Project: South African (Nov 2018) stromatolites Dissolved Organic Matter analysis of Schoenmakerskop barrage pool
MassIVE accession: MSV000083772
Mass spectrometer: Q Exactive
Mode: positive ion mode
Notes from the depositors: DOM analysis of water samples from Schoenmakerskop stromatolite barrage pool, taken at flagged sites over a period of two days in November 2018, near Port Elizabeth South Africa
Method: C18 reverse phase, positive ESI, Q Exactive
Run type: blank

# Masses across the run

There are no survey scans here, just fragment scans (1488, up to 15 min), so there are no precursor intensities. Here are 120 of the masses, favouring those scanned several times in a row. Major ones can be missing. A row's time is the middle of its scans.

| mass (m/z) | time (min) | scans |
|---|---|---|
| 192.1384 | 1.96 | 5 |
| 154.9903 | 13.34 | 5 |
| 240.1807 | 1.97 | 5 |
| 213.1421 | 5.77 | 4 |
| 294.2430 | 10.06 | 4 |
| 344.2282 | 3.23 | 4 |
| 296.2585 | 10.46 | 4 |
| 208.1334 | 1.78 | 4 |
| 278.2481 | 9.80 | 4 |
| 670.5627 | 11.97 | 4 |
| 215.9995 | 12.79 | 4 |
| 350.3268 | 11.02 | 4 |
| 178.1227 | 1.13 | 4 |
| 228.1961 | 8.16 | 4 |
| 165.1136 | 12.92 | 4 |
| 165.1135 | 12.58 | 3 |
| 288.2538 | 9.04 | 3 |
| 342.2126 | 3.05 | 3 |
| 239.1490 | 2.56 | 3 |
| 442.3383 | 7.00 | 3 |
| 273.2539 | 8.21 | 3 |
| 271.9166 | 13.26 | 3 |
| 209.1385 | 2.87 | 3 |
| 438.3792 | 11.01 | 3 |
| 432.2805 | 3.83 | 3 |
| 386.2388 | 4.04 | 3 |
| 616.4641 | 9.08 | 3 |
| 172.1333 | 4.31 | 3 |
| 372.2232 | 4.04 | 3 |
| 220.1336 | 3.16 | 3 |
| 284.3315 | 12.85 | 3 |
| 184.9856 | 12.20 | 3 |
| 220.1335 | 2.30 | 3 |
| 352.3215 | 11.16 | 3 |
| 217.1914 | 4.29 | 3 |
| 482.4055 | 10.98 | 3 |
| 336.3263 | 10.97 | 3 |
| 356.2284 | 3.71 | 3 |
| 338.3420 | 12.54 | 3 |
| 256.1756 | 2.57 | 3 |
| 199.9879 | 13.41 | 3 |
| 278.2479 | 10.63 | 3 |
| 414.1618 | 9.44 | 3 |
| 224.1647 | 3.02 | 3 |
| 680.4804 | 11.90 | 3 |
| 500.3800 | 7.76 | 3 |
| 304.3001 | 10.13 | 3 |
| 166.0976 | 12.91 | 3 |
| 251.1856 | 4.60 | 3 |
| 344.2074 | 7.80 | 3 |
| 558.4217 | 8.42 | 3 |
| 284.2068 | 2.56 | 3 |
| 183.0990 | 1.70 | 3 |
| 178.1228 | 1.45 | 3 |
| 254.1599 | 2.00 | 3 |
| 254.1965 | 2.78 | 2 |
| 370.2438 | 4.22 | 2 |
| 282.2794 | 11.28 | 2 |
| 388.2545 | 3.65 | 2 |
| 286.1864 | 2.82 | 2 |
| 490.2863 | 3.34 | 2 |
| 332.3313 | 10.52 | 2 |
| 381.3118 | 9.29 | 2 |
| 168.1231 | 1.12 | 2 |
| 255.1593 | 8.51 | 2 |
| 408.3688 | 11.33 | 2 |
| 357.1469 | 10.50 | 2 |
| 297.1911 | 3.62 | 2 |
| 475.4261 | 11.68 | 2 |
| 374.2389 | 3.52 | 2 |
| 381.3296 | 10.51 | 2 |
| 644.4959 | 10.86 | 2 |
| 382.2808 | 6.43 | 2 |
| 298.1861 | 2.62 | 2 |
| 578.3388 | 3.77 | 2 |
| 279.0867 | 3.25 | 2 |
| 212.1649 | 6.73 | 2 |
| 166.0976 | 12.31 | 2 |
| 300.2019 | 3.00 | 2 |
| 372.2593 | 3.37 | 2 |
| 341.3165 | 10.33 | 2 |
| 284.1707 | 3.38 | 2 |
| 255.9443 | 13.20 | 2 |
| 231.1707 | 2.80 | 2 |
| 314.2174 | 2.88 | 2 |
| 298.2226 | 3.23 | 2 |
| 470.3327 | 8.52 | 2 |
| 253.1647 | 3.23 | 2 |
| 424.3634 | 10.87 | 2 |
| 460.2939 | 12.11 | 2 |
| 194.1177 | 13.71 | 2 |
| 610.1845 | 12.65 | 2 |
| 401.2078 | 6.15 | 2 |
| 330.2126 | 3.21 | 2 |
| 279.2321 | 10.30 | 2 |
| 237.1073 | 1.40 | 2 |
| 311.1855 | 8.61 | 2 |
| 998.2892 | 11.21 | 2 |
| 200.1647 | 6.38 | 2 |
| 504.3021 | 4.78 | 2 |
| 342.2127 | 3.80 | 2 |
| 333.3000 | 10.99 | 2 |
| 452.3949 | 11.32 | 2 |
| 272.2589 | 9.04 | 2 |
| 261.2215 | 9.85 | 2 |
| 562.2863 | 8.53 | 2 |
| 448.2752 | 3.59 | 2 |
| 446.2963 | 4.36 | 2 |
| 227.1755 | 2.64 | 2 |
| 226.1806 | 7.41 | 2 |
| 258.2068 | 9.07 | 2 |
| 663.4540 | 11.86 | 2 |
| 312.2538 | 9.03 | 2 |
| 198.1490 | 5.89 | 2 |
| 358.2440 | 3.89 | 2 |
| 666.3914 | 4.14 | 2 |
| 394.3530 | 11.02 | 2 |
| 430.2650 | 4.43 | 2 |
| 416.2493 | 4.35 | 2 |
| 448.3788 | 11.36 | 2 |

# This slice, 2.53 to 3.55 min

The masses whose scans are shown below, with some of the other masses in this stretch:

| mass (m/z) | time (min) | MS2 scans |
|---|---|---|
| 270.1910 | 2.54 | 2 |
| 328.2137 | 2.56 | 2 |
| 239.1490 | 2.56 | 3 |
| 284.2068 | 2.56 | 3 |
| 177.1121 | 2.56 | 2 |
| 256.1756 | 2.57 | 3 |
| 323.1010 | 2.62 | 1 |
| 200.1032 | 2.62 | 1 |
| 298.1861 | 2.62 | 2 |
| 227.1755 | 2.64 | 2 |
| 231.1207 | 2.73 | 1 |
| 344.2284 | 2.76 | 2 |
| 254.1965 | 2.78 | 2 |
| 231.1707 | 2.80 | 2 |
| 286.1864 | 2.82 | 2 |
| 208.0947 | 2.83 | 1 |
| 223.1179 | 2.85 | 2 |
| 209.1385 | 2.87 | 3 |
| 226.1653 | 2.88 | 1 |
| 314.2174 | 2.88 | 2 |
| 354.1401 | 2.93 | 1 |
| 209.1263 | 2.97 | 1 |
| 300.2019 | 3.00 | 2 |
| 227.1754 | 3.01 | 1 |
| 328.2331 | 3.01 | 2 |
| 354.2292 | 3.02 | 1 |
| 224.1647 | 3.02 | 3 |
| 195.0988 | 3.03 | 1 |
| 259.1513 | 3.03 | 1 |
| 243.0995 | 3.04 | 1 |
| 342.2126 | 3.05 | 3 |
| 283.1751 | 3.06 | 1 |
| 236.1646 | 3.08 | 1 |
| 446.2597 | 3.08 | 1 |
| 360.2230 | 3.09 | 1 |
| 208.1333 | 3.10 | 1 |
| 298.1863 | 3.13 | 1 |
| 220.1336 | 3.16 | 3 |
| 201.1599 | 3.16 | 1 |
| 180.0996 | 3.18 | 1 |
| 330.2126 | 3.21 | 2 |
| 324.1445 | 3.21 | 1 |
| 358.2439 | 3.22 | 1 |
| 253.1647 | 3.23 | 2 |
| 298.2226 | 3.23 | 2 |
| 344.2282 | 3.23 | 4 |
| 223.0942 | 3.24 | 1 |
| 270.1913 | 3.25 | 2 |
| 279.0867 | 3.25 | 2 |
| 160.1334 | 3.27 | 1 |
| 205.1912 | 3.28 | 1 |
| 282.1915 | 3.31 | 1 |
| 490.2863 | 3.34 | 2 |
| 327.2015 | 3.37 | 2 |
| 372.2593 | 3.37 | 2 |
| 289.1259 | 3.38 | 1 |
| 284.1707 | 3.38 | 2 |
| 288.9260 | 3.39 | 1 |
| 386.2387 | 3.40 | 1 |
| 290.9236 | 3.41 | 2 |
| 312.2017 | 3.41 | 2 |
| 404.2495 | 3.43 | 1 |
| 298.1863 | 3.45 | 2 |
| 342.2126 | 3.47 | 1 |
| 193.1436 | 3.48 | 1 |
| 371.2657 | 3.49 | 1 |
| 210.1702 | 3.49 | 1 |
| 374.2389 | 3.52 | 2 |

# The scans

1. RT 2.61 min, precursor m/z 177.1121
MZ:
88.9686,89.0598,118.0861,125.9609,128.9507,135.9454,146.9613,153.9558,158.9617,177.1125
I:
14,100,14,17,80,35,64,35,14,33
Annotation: The ion is C8H17O4+. Some main peaks are unassigned, so the spectrum may be mixed.

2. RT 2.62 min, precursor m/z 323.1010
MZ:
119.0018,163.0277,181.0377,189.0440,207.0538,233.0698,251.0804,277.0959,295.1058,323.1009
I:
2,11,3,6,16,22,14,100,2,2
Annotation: Likely metal adduct ion. Estimated probability 0.51.

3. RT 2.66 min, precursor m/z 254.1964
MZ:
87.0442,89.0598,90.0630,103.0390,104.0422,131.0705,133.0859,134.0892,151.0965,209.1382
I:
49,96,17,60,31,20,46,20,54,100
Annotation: Ion C11H28NO5+, likely [M+NH4]+ of C11H24O5; structure open. Estimated probability 0.75. Class: Organooxygen compounds.
Peak formulas, by exact mass: 87.0442 C4H7O2+ | 89.0598 C4H9O2+ | 103.0390 C4H7O3+ | 131.0705 C6H11O3+ | 133.0859 C6H13O3+ | 151.0965 C6H15O4+ | 209.1382 C9H21O5+ (loss of C2H7N)

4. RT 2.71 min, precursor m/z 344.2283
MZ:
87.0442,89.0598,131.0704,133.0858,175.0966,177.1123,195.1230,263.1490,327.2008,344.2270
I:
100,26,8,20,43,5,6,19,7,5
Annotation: Likely heptaethylene glycol, OCCOCCOCCOCCOCCOCCOCCO (C14H30O8, [M+NH4]+). Estimated probability 0.84. Class: Organooxygen compounds.
Candidates for C14H30O8 [M+NH4]+, with the chance of each: heptaethylene glycol, OCCOCCOCCOCCOCCOCCOCCO: 0.84 | other: 0.16
Peak formulas, by exact mass: 87.0442 C4H7O2+ | 89.0598 C4H9O2+ (piece *CCOCCO) | 131.0704 C6H11O3+ | 133.0858 C6H13O3+ (piece *CCOCCOCCO) | 175.0966 C8H15O4+ | 177.1123 C8H17O4+ (piece *CCOCCOCCOCCO) | 195.1230 C8H19O5+ (piece *OCCOCCOCCOCCO) | 263.1490 C12H23O6+ | 327.2008 C14H31O8+ (loss of NH3) | 344.2270 precursor

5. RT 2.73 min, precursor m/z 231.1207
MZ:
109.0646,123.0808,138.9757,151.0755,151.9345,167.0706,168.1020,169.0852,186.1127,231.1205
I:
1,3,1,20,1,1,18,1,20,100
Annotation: The ion is C9H20NaO5+. Another ion of the same compound would help confirm this.

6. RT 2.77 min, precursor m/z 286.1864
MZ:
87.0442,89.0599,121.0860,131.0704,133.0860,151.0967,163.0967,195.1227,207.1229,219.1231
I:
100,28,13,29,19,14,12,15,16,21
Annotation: Ion C11H28NO7+, likely [M+NH4]+ of C11H24O7; structure open. Estimated probability 0.87.
Candidates for C11H24O7 [M+NH4]+, with the chance of each: COC(O)COCCOCCOCCOCCO: 0.23 | other: 0.77
Peak formulas, by exact mass: 87.0442 C4H7O2+ | 89.0599 C4H9O2+ | 121.0860 C5H13O3+ | 131.0704 C6H11O3+ | 133.0860 C6H13O3+ | 151.0967 C6H15O4+ | 195.1227 C8H19O5+ (loss of C3H9NO2) | 207.1229 C9H19O5+ | 219.1231 C10H19O5+

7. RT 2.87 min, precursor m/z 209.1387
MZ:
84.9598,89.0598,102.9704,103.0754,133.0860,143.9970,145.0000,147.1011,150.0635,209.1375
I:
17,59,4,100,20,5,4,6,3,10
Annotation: Likely COCCOCCOCCOCCO (C9H20O5, [M+H]+). Estimated probability 0.81. Class: Organooxygen compounds.
Candidates for C9H20O5 [M+H]+, with the chance of each: COCCOCCOCCOCCO: 0.81 | other: 0.19
Peak formulas, by exact mass: 89.0598 C4H9O2+ | 103.0754 C5H11O2+ (piece *CCOCCOC) | 133.0860 C6H13O3+ (loss of C3H8O2) | 147.1011 C7H15O3+ (piece *CCOCCOCCOC) | 209.1375 precursor

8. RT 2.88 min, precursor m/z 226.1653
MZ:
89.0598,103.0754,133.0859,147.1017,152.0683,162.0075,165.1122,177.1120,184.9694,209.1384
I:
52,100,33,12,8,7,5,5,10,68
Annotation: Elutes with scan 7, and together they fit one molecule, C9H20O5, as [M+H]+ there and [M+NH4]+ here. Likely COCCOCCOCCOCCO (C9H20O5, [M+NH4]+). Estimated probability 0.80. Class: Organooxygen compounds.
Candidates for C9H20O5 [M+NH4]+, with the chance of each: COCCOCCOCCOCCO: 0.80 | other: 0.20
Peak formulas, by exact mass: 89.0598 C4H9O2+ | 103.0754 C5H11O2+ (piece *CCOCCOC) | 133.0859 C6H13O3+ | 147.1017 C7H15O3+ (piece *CCOCCOCCOC) | 165.1122 C7H17O4+ (loss of C2H7NO) | 177.1120 C8H17O4+ | 209.1384 C9H21O5+ (loss of NH3)

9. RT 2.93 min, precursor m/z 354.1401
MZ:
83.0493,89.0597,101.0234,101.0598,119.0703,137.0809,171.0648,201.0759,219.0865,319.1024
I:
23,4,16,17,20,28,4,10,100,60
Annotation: Neutral losses: H2O + NH3 to 319.1024. By mass alone: 137.0809 C5H13O4+, 119.0703 C5H11O3+, 101.0598 C5H9O2+, 101.0234 C4H5O3+, 83.0493 C5H7O+. Formula: undetermined. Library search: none.

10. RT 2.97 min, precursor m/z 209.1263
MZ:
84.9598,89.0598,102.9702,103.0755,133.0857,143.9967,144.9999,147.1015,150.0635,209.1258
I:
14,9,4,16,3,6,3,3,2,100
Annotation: By mass alone: 147.1015 C7H15O3+, 133.0857 C6H13O3+, 103.0755 C5H11O2+, 89.0598 C4H9O2+. Often a marker: 133.0857 (polyethylene glycol unit), 89.0598 (polyethylene glycol unit); isomers are possible. Formula: undetermined. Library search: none.

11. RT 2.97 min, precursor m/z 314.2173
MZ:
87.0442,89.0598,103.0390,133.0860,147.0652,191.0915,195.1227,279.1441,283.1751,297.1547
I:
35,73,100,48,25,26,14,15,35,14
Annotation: Best ion formula, uncertain: C13H32NO7+. Estimated probability 0.59.
Peak formulas, by exact mass: 87.0442 C4H7O2+ | 89.0598 C4H9O2+ | 103.0390 C4H7O3+ | 133.0860 C6H13O3+ | 147.0652 C6H11O4+ | 195.1227 C8H19O5+ | 283.1751 C12H27O7+ (loss of CH5N)

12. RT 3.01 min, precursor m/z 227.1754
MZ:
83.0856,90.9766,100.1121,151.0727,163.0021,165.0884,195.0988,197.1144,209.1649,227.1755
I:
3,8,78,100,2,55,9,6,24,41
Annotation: The ion is C12H23N2O2+. This scan alone may not settle the call. Some main peaks are unassigned, so the spectrum may be mixed.

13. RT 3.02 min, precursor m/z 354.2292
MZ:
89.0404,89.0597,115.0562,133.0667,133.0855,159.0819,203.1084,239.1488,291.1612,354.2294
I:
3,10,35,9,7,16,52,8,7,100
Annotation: By mass alone: 133.0855 C6H13O3+, 89.0597 C4H9O2+. Often a marker: 89.0597 (polyethylene glycol unit); isomers are possible. Formula: undetermined. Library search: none.

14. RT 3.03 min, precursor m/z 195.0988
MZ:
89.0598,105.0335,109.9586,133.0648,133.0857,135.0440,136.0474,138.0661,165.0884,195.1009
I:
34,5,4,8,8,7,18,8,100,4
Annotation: Neutral losses: CH2O to 165.0884. By mass alone: 138.0661 C6H8N3O+, 133.0857 C6H13O3+, 89.0598 C4H9O2+. Often a marker: 89.0598 (polyethylene glycol unit); isomers are possible. Formula: undetermined. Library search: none.

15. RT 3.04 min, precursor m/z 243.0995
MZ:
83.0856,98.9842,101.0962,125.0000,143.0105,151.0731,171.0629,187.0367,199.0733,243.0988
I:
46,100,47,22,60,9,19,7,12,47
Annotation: Tentatively 2-butoxyethyl 2-hydroxyethyl hydrogen phosphate, CCCCOCCOP(=O)(O)OCCO (C8H19O6P, [M+H]+). Estimated probability 0.62. Class: Organic phosphoric acids and derivatives.
Candidates for C8H19O6P [M+H]+, with the chance of each: 2-butoxyethyl 2-hydroxyethyl hydrogen phosphate, CCCCOCCOP(=O)(O)OCCO: 0.62 | other: 0.38
Peak formulas, by exact mass: 83.0856 C6H11+ | 98.9842 H4O4P+ | 101.0962 C6H13O+ | 125.0000 C2H6O4P+ | 143.0105 C2H8O5P+ | 187.0367 C4H12O6P+ (loss of C4H8) | 199.0733 C6H16O5P+ (loss of C2H4O) | 243.0988 precursor

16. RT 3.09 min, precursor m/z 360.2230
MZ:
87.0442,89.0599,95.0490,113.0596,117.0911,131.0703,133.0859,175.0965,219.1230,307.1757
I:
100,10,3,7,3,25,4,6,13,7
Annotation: Best ion formula, uncertain: C14H34NO9+. Another ion of the same compound would help confirm this. Estimated probability 0.90.
Peak formulas, by exact mass: 87.0442 C4H7O2+ | 89.0599 C4H9O2+ | 113.0596 C6H9O2+ | 131.0703 C6H11O3+ | 133.0859 C6H13O3+ | 175.0965 C8H15O4+ | 307.1757 C14H27O7+ (loss of 2 H2O + NH3)

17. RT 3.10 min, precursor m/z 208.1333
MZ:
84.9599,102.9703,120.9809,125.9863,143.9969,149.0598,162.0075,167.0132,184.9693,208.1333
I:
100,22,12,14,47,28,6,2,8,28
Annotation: Best ion formula, uncertain: C12H18NO2+. Some main peaks are unassigned, so the spectrum may be mixed.

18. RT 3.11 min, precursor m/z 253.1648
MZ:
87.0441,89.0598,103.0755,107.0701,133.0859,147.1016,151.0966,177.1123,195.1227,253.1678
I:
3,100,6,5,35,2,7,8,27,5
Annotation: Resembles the [M+H]+ spectrum of Tetraethyleneglycol monobutyl ether (CCCCOCCOCCOCCOCCO, m/z 251.1853); the precursor differs by +O -CH2. Ion C11H25O6+, neutral C11H24O6. The formula is firmer than the structure.
Peak formulas, by exact mass: 87.0441 C4H7O2+ | 89.0598 C4H9O2+ | 103.0755 C5H11O2+ | 107.0701 C4H11O3+ | 133.0859 C6H13O3+ | 147.1016 C7H15O3+ | 151.0966 C6H15O4+ | 177.1123 C8H17O4+ (loss of C3H8O2) | 195.1227 C8H19O5+ (loss of C3H6O)

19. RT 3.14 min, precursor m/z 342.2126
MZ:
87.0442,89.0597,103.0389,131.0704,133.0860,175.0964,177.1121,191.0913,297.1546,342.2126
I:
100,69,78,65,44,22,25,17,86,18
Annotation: Ion C14H32NO8+, likely [M+NH4]+ of C14H28O8; structure open. Estimated probability 0.90.
Peak formulas, by exact mass: 87.0442 C4H7O2+ | 89.0597 C4H9O2+ | 103.0389 C4H7O3+ | 131.0704 C6H11O3+ | 133.0860 C6H13O3+ | 175.0964 C8H15O4+ | 177.1121 C8H17O4+ | 297.1546 C12H25O8+ (loss of C2H7N) | 342.2126 precursor

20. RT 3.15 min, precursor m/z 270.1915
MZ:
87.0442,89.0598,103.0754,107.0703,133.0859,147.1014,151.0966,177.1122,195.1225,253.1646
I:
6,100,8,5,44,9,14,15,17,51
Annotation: Elutes with scan 18, and the two masses fit one molecule, C11H24O6, as [M+H]+ there and [M+NH4]+ here. The ion is then C11H28NO6+.
Candidates for C11H24O6 [M+NH4]+, with the chance of each: CC(CO)OCCOCCOCCOCCO (in silico): 0.10 | CC(O)COCCOCCOCCOCCO: 0.10 | 2,5,8,11,14-Pentaoxahexadecan-16-ol, COCCOCCOCCOCCOCCO: 0.07 | other: 0.73
Peak formulas, by exact mass: 87.0442 C4H7O2+ | 89.0598 C4H9O2+ | 103.0754 C5H11O2+ | 107.0703 C4H11O3+ | 133.0859 C6H13O3+ | 147.1014 C7H15O3+ | 151.0966 C6H15O4+ | 177.1122 C8H17O4+ | 195.1225 C8H19O5+ (loss of C3H9NO) | 253.1646 C11H25O6+ (loss of NH3)

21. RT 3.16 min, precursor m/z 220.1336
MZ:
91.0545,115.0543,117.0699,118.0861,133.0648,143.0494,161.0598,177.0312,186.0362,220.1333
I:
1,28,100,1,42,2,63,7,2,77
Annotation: The ion is C13H18NO2+. Estimated probability 1.00.
Candidates for C13H18NO2 [M]+, with the chance of each: C[N+](C)(C)Cc1ccccc1C=CC(=O)O (in silico): 0.06 | C[N+](C)(C)C(C=Cc1ccccc1)C(=O)O (in silico): 0.05 | other: 0.89
Peak formulas, by exact mass: 115.0543 C9H7+ | 117.0699 C9H9+ | 133.0648 C9H9O+ (loss of C4H9NO) | 161.0598 C10H9O2+ (loss of C3H9N) | 220.1333 precursor

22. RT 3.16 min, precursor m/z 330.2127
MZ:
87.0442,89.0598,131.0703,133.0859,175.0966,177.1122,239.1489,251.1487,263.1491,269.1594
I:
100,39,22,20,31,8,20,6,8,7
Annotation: Ion C13H32NO8+, likely [M+NH4]+ of C13H28O8; structure open. Estimated probability 0.81.
Candidates for C13H28O8 [M+NH4]+, with the chance of each: OCCOCCOCCOCCOCCOCC(O)CO: 0.06 | COC(O)COCCOCCOCCOCCOCCO: 0.05 | other: 0.89
Peak formulas, by exact mass: 87.0442 C4H7O2+ | 89.0598 C4H9O2+ | 131.0703 C6H11O3+ | 133.0859 C6H13O3+ | 175.0966 C8H15O4+ | 177.1122 C8H17O4+ | 239.1489 C10H23O6+ (loss of C3H9NO2) | 251.1487 C11H23O6+ | 263.1491 C12H23O6+ | 269.1594 C11H25O7+ (loss of C2H7NO)

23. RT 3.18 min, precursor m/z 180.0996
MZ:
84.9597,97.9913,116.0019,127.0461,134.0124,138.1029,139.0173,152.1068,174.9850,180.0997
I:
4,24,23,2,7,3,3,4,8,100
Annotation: By mass alone: 138.1029 C7H12N3+. Formula: undetermined. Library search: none.

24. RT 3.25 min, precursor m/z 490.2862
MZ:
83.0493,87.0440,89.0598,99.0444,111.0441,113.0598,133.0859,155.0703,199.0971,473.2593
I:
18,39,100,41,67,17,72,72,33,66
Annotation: Ion C20H44NO12+, likely [M+NH4]+ of C20H40O12; structure open. Estimated probability 0.96. Class: Organooxygen compounds.
Peak formulas, by exact mass: 83.0493 C5H7O+ | 87.0440 C4H7O2+ | 89.0598 C4H9O2+ | 99.0444 C5H7O2+ | 111.0441 C6H7O2+ | 113.0598 C6H9O2+ | 133.0859 C6H13O3+ | 155.0703 C8H11O3+ | 199.0971 C10H15O4+ | 473.2593 C20H41O12+ (loss of NH3)

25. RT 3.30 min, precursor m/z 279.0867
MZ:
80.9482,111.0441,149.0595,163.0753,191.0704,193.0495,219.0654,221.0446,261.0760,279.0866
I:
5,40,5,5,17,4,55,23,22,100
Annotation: Ion C14H15O6+, likely [M+H]+ of C14H14O6; structure open. Estimated probability 0.95.
Peak formulas, by exact mass: 111.0441 C6H7O2+ | 149.0595 C9H9O2+ | 163.0753 C10H11O2+ | 191.0704 C11H11O3+ (loss of C3H4O3) | 193.0495 C10H9O4+ (loss of C4H6O2) | 219.0654 C12H11O4+ (loss of C2H4O2) | 221.0446 C11H9O5+ (loss of C3H6O) | 261.0760 C14H13O5+ (loss of H2O) | 279.0866 precursor

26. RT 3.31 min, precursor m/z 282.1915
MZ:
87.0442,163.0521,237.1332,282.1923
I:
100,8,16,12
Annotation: The ion is C12H28NO6+. Estimated probability 0.95.
Peak formulas, by exact mass: 87.0442 C4H7O2+ | 237.1332 C10H21O6+ (loss of C2H7N) | 282.1923 precursor

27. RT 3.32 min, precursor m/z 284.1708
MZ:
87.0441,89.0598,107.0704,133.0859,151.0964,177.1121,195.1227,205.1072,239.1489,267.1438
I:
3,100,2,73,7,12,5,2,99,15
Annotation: The ion is C11H26NO7+. Estimated probability 1.00.
Peak formulas, by exact mass: 89.0598 C4H9O2+ | 133.0859 C6H13O3+ | 151.0964 C6H15O4+ | 177.1121 C8H17O4+ | 195.1227 C8H19O5+ (loss of C3H7NO2) | 239.1489 C10H23O6+ (loss of CH3NO) | 267.1438 C11H23O7+ (loss of NH3)

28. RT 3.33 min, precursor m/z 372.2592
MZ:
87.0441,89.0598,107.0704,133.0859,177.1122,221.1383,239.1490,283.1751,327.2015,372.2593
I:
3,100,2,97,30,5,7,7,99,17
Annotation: Ion C16H38NO8+, likely [M+NH4]+ of C16H34O8; structure open. Estimated probability 0.96. Class: Organooxygen compounds.
Candidates for C16H34O8 [M+NH4]+, with the chance of each: CCOCCOCCOCCOCCOCCOCCOCCO: 0.20 | other: 0.80
Peak formulas, by exact mass: 89.0598 C4H9O2+ | 133.0859 C6H13O3+ | 177.1122 C8H17O4+ | 239.1490 C10H23O6+ | 283.1751 C12H27O7+ (loss of C4H11NO) | 327.2015 C14H31O8+ (loss of C2H7N) | 372.2593 precursor

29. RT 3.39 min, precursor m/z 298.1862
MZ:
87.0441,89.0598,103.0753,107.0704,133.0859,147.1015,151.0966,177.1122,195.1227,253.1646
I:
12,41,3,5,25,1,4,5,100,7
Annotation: The ion is C12H28NO7+. Estimated probability 0.99.
Peak formulas, by exact mass: 87.0441 C4H7O2+ | 89.0598 C4H9O2+ | 107.0704 C4H11O3+ | 133.0859 C6H13O3+ | 151.0966 C6H15O4+ | 177.1122 C8H17O4+ | 195.1227 C8H19O5+ | 253.1646 C11H25O6+ (loss of CH3NO)

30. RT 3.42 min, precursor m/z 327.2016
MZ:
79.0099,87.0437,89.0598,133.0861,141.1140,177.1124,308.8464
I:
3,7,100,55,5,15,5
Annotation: The ion is C14H31O8+. Estimated probability 1.00. Class: Organooxygen compounds.
Peak formulas, by exact mass: 87.0437 C4H7O2+ | 89.0598 C4H9O2+ | 133.0861 C6H13O3+ | 177.1124 C8H17O4+

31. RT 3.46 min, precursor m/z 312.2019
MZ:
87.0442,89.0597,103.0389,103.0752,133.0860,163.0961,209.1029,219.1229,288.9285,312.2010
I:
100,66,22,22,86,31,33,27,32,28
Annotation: Ion C13H30NO7+, likely [M+NH4]+ of C13H26O7; structure open. Estimated probability 0.99.
Candidates for C13H26O7 [M+NH4]+, with the chance of each: OCCOCCOCCOCCOCCOCC1CO1: 0.31 | 1,3,6,9,12,15,18-heptaoxacycloicosane, C1COCCOCCOCOCCOCCOCCO1: 0.11 | 1,4,7,10,13,16-hexaoxacyclooctadec-2-ylmethanol, OCC1COCCOCCOCCOCCOCCO1: 0.05 | 1,4,7,10,13,16-hexaoxacyclononadecan-18-ol, OC1COCCOCCOCCOCCOCCOC1: 0.04 | other: 0.49
Peak formulas, by exact mass: 87.0442 C4H7O2+ | 89.0597 C4H9O2+ | 103.0389 C4H7O3+ | 103.0752 C5H11O2+ | 133.0860 C6H13O3+ | 163.0961 C7H15O4+ | 209.1029 C8H17O6+ | 219.1229 C10H19O5+ | 312.2010 precursor

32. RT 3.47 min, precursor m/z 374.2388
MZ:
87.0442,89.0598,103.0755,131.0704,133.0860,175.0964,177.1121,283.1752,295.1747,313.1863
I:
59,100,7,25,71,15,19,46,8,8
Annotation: Ion C15H36NO9+, likely [M+NH4]+ of C15H32O9; structure open. Estimated probability 0.93. Class: Organooxygen compounds.
Candidates for C15H32O9 [M+NH4]+, with the chance of each: OCCOCCOCCOCCOCCOCCOCC(O)CO: 0.16 | other: 0.84
Peak formulas, by exact mass: 87.0442 C4H7O2+ | 89.0598 C4H9O2+ | 103.0755 C5H11O2+ | 131.0704 C6H11O3+ | 133.0860 C6H13O3+ | 175.0964 C8H15O4+ | 177.1121 C8H17O4+ | 283.1752 C12H27O7+ (loss of C3H9NO2) | 295.1747 C13H27O7+ | 313.1863 C13H29O8+ (loss of C2H7NO)

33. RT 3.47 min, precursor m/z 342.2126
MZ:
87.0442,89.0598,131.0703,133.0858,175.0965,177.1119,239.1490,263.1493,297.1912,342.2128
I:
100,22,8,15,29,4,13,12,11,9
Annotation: Ion C14H32NO8+, likely [M+NH4]+ of C14H28O8; structure open. Estimated probability 0.98.
Candidates for C14H28O8 [M+NH4]+, with the chance of each: formylmethyl hexaethylene glycol, O=CCOCCOCCOCCOCCOCCOCCO: 0.20 | O=C(O)CCCOCCOCCOCCOCCOCCO (in silico): 0.04 | 1,4,7,10,13,16-hexaoxacycloicosane-18,19-diol, OC1COCCOCCOCCOCCOCCOCC1O: 0.04 | other: 0.72
Peak formulas, by exact mass: 87.0442 C4H7O2+ | 89.0598 C4H9O2+ | 131.0703 C6H11O3+ | 133.0858 C6H13O3+ | 175.0965 C8H15O4+ | 177.1119 C8H17O4+ | 239.1490 C10H23O6+ | 263.1493 C12H23O6+ | 297.1912 C13H29O7+ (loss of CH3NO) | 342.2128 precursor

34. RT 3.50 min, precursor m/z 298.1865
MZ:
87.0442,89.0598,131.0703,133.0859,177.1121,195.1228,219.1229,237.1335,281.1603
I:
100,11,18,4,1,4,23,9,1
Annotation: Ion C12H28NO7+, likely [M+NH4]+ of C12H24O7; structure open. Estimated probability 0.98.
Candidates for C12H24O7 [M+NH4]+, with the chance of each: O=CCOCCOCCOCCOCCOCCO: 0.20 | COC(=O)CCOCCOCCOCCOCCO: 0.03 | OCCOCCOCCOCCOCC1OCCO1 (in silico): 0.03 | other: 0.74
Peak formulas, by exact mass: 87.0442 C4H7O2+ | 89.0598 C4H9O2+ | 131.0703 C6H11O3+ | 133.0859 C6H13O3+ | 195.1228 C8H19O5+ | 219.1229 C10H19O5+ | 237.1335 C10H21O6+ (loss of C2H7NO)

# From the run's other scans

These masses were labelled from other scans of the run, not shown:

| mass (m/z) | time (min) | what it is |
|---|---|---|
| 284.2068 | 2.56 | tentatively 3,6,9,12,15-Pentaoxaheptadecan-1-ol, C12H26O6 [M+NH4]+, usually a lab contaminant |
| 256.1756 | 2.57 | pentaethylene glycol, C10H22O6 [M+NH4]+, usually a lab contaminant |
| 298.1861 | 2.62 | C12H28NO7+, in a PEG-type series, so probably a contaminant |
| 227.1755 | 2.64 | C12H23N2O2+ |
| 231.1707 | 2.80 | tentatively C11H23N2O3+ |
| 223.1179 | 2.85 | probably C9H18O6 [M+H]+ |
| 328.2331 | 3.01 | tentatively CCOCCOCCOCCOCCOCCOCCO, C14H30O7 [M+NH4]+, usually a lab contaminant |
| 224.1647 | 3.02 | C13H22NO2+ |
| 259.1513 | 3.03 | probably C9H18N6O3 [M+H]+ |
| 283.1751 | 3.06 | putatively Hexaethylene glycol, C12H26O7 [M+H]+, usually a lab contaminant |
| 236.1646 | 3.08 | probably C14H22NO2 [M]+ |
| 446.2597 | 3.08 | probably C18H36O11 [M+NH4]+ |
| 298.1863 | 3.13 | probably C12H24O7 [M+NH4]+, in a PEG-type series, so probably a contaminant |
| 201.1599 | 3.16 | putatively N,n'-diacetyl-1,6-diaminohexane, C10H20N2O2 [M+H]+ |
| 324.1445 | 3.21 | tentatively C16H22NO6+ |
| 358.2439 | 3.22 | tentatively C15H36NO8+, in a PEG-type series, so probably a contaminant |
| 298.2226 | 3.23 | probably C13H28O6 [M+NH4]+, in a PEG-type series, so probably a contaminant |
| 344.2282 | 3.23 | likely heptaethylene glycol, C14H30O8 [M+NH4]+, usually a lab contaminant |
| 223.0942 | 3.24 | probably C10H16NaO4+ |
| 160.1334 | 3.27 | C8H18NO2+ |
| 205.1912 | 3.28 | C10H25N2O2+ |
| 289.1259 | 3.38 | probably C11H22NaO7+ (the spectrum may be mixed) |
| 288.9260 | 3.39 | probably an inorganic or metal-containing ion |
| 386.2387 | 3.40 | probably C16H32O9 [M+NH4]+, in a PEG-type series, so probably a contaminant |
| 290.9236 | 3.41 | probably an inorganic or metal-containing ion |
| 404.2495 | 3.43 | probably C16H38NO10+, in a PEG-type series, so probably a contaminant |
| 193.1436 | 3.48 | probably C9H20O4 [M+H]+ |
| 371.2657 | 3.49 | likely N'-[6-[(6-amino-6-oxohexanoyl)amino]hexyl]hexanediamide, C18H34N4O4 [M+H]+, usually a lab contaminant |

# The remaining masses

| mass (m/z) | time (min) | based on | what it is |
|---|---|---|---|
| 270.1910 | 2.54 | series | likely a PEG-type polymer or detergent, one of a series with steps of C2H4O |
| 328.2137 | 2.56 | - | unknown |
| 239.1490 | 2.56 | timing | probably [M+H]+ of the molecule that gives 256.1756 (pentaethylene glycol), usually a lab contaminant |
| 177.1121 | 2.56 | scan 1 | probably C8H17O4+ (the spectrum may be mixed) |
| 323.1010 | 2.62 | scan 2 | probably a metal adduct ion |
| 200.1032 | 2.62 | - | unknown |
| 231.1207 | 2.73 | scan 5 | probably C9H20NaO5+ |
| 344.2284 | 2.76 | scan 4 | likely heptaethylene glycol, C14H30O8 [M+NH4]+, usually a lab contaminant |
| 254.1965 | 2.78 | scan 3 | probably C11H24O5 [M+NH4]+, in a PEG-type series, so probably a contaminant |
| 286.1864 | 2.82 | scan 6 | probably C11H24O7 [M+NH4]+, in a PEG-type series, so probably a contaminant |
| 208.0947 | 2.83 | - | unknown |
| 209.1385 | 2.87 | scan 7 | likely COCCOCCOCCOCCO, C9H20O5 [M+H]+, usually a lab contaminant |
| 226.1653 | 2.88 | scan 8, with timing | probably [M+NH4]+ of the molecule that gives 209.1385 (likely COCCOCCOCCOCCO), usually a lab contaminant |
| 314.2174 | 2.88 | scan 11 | tentatively C13H32NO7+, in a PEG-type series, so probably a contaminant |
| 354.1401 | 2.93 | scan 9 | unknown |
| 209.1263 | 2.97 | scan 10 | unknown |
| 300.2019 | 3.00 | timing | probably [M+NH4]+ of the molecule that gives 283.1751 (putatively Hexaethylene glycol), usually a lab contaminant |
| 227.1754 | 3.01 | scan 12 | probably C12H23N2O2+ (the spectrum may be mixed) |
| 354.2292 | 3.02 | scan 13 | unknown |
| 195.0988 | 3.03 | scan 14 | unknown |
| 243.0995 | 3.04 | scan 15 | tentatively 2-butoxyethyl 2-hydroxyethyl hydrogen phosphate, C8H19O6P [M+H]+, usually a lab contaminant |
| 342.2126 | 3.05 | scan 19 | probably C14H28O8 [M+NH4]+, in a PEG-type series, so probably a contaminant |
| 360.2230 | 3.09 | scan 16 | tentatively C14H34NO9+, in a PEG-type series, so probably a contaminant |
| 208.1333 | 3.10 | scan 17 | tentatively C12H18NO2+ (the spectrum may be mixed) |
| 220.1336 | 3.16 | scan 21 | C13H18NO2+ |
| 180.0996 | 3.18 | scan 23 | unknown |
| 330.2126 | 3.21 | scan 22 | probably C13H28O8 [M+NH4]+, in a PEG-type series, so probably a contaminant |
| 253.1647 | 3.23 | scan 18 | probably C11H24O6 [M+H]+ |
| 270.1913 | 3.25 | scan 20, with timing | probably [M+NH4]+ of the molecule that gives 253.1647 (C11H24O6) |
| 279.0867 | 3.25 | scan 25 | probably C14H14O6 [M+H]+ |
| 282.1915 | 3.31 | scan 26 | C12H28NO6+, in a PEG-type series, so probably a contaminant |
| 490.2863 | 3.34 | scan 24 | probably C20H40O12 [M+NH4]+ |
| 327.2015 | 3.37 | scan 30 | C14H31O8+, in a PEG-type series, so probably a contaminant |
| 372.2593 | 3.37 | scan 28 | probably C16H34O8 [M+NH4]+, in a PEG-type series, so probably a contaminant |
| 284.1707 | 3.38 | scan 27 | C11H26NO7+ |
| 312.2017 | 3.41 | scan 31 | probably C13H26O7 [M+NH4]+, in a PEG-type series, so probably a contaminant |
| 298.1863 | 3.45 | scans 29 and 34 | probably C12H24O7 [M+NH4]+, in a PEG-type series, so probably a contaminant |
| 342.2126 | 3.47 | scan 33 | probably C14H28O8 [M+NH4]+, in a PEG-type series, so probably a contaminant |
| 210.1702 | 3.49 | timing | probably [M+NH4]+ of the molecule that gives 193.1436 (C9H20O4) |
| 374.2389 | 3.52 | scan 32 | probably C15H32O9 [M+NH4]+, in a PEG-type series, so probably a contaminant |

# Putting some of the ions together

- At 2.57 min, 2 masses probably come from one molecule, pentaethylene glycol (C10H22O6), usually a lab contaminant: 256.1756 [M+NH4]+ and 239.1490 [M+H]+.
- At 2.87 min, 2 masses probably come from one molecule, likely COCCOCCOCCOCCO (C9H20O5), usually a lab contaminant: 209.1385 [M+H]+ and 226.1653 [M+NH4]+.
- At 3.06 min, 2 masses probably come from one molecule, putatively Hexaethylene glycol (C12H26O7), usually a lab contaminant: 283.1751 [M+H]+ and 300.2019 [M+NH4]+.
- At 3.23 min, 2 masses probably come from one molecule, C11H24O6: 253.1647 [M+H]+ and 270.1913 [M+NH4]+.
- At 3.48 min, 2 masses probably come from one molecule, C9H20O4: 193.1436 [M+H]+ and 210.1702 [M+NH4]+.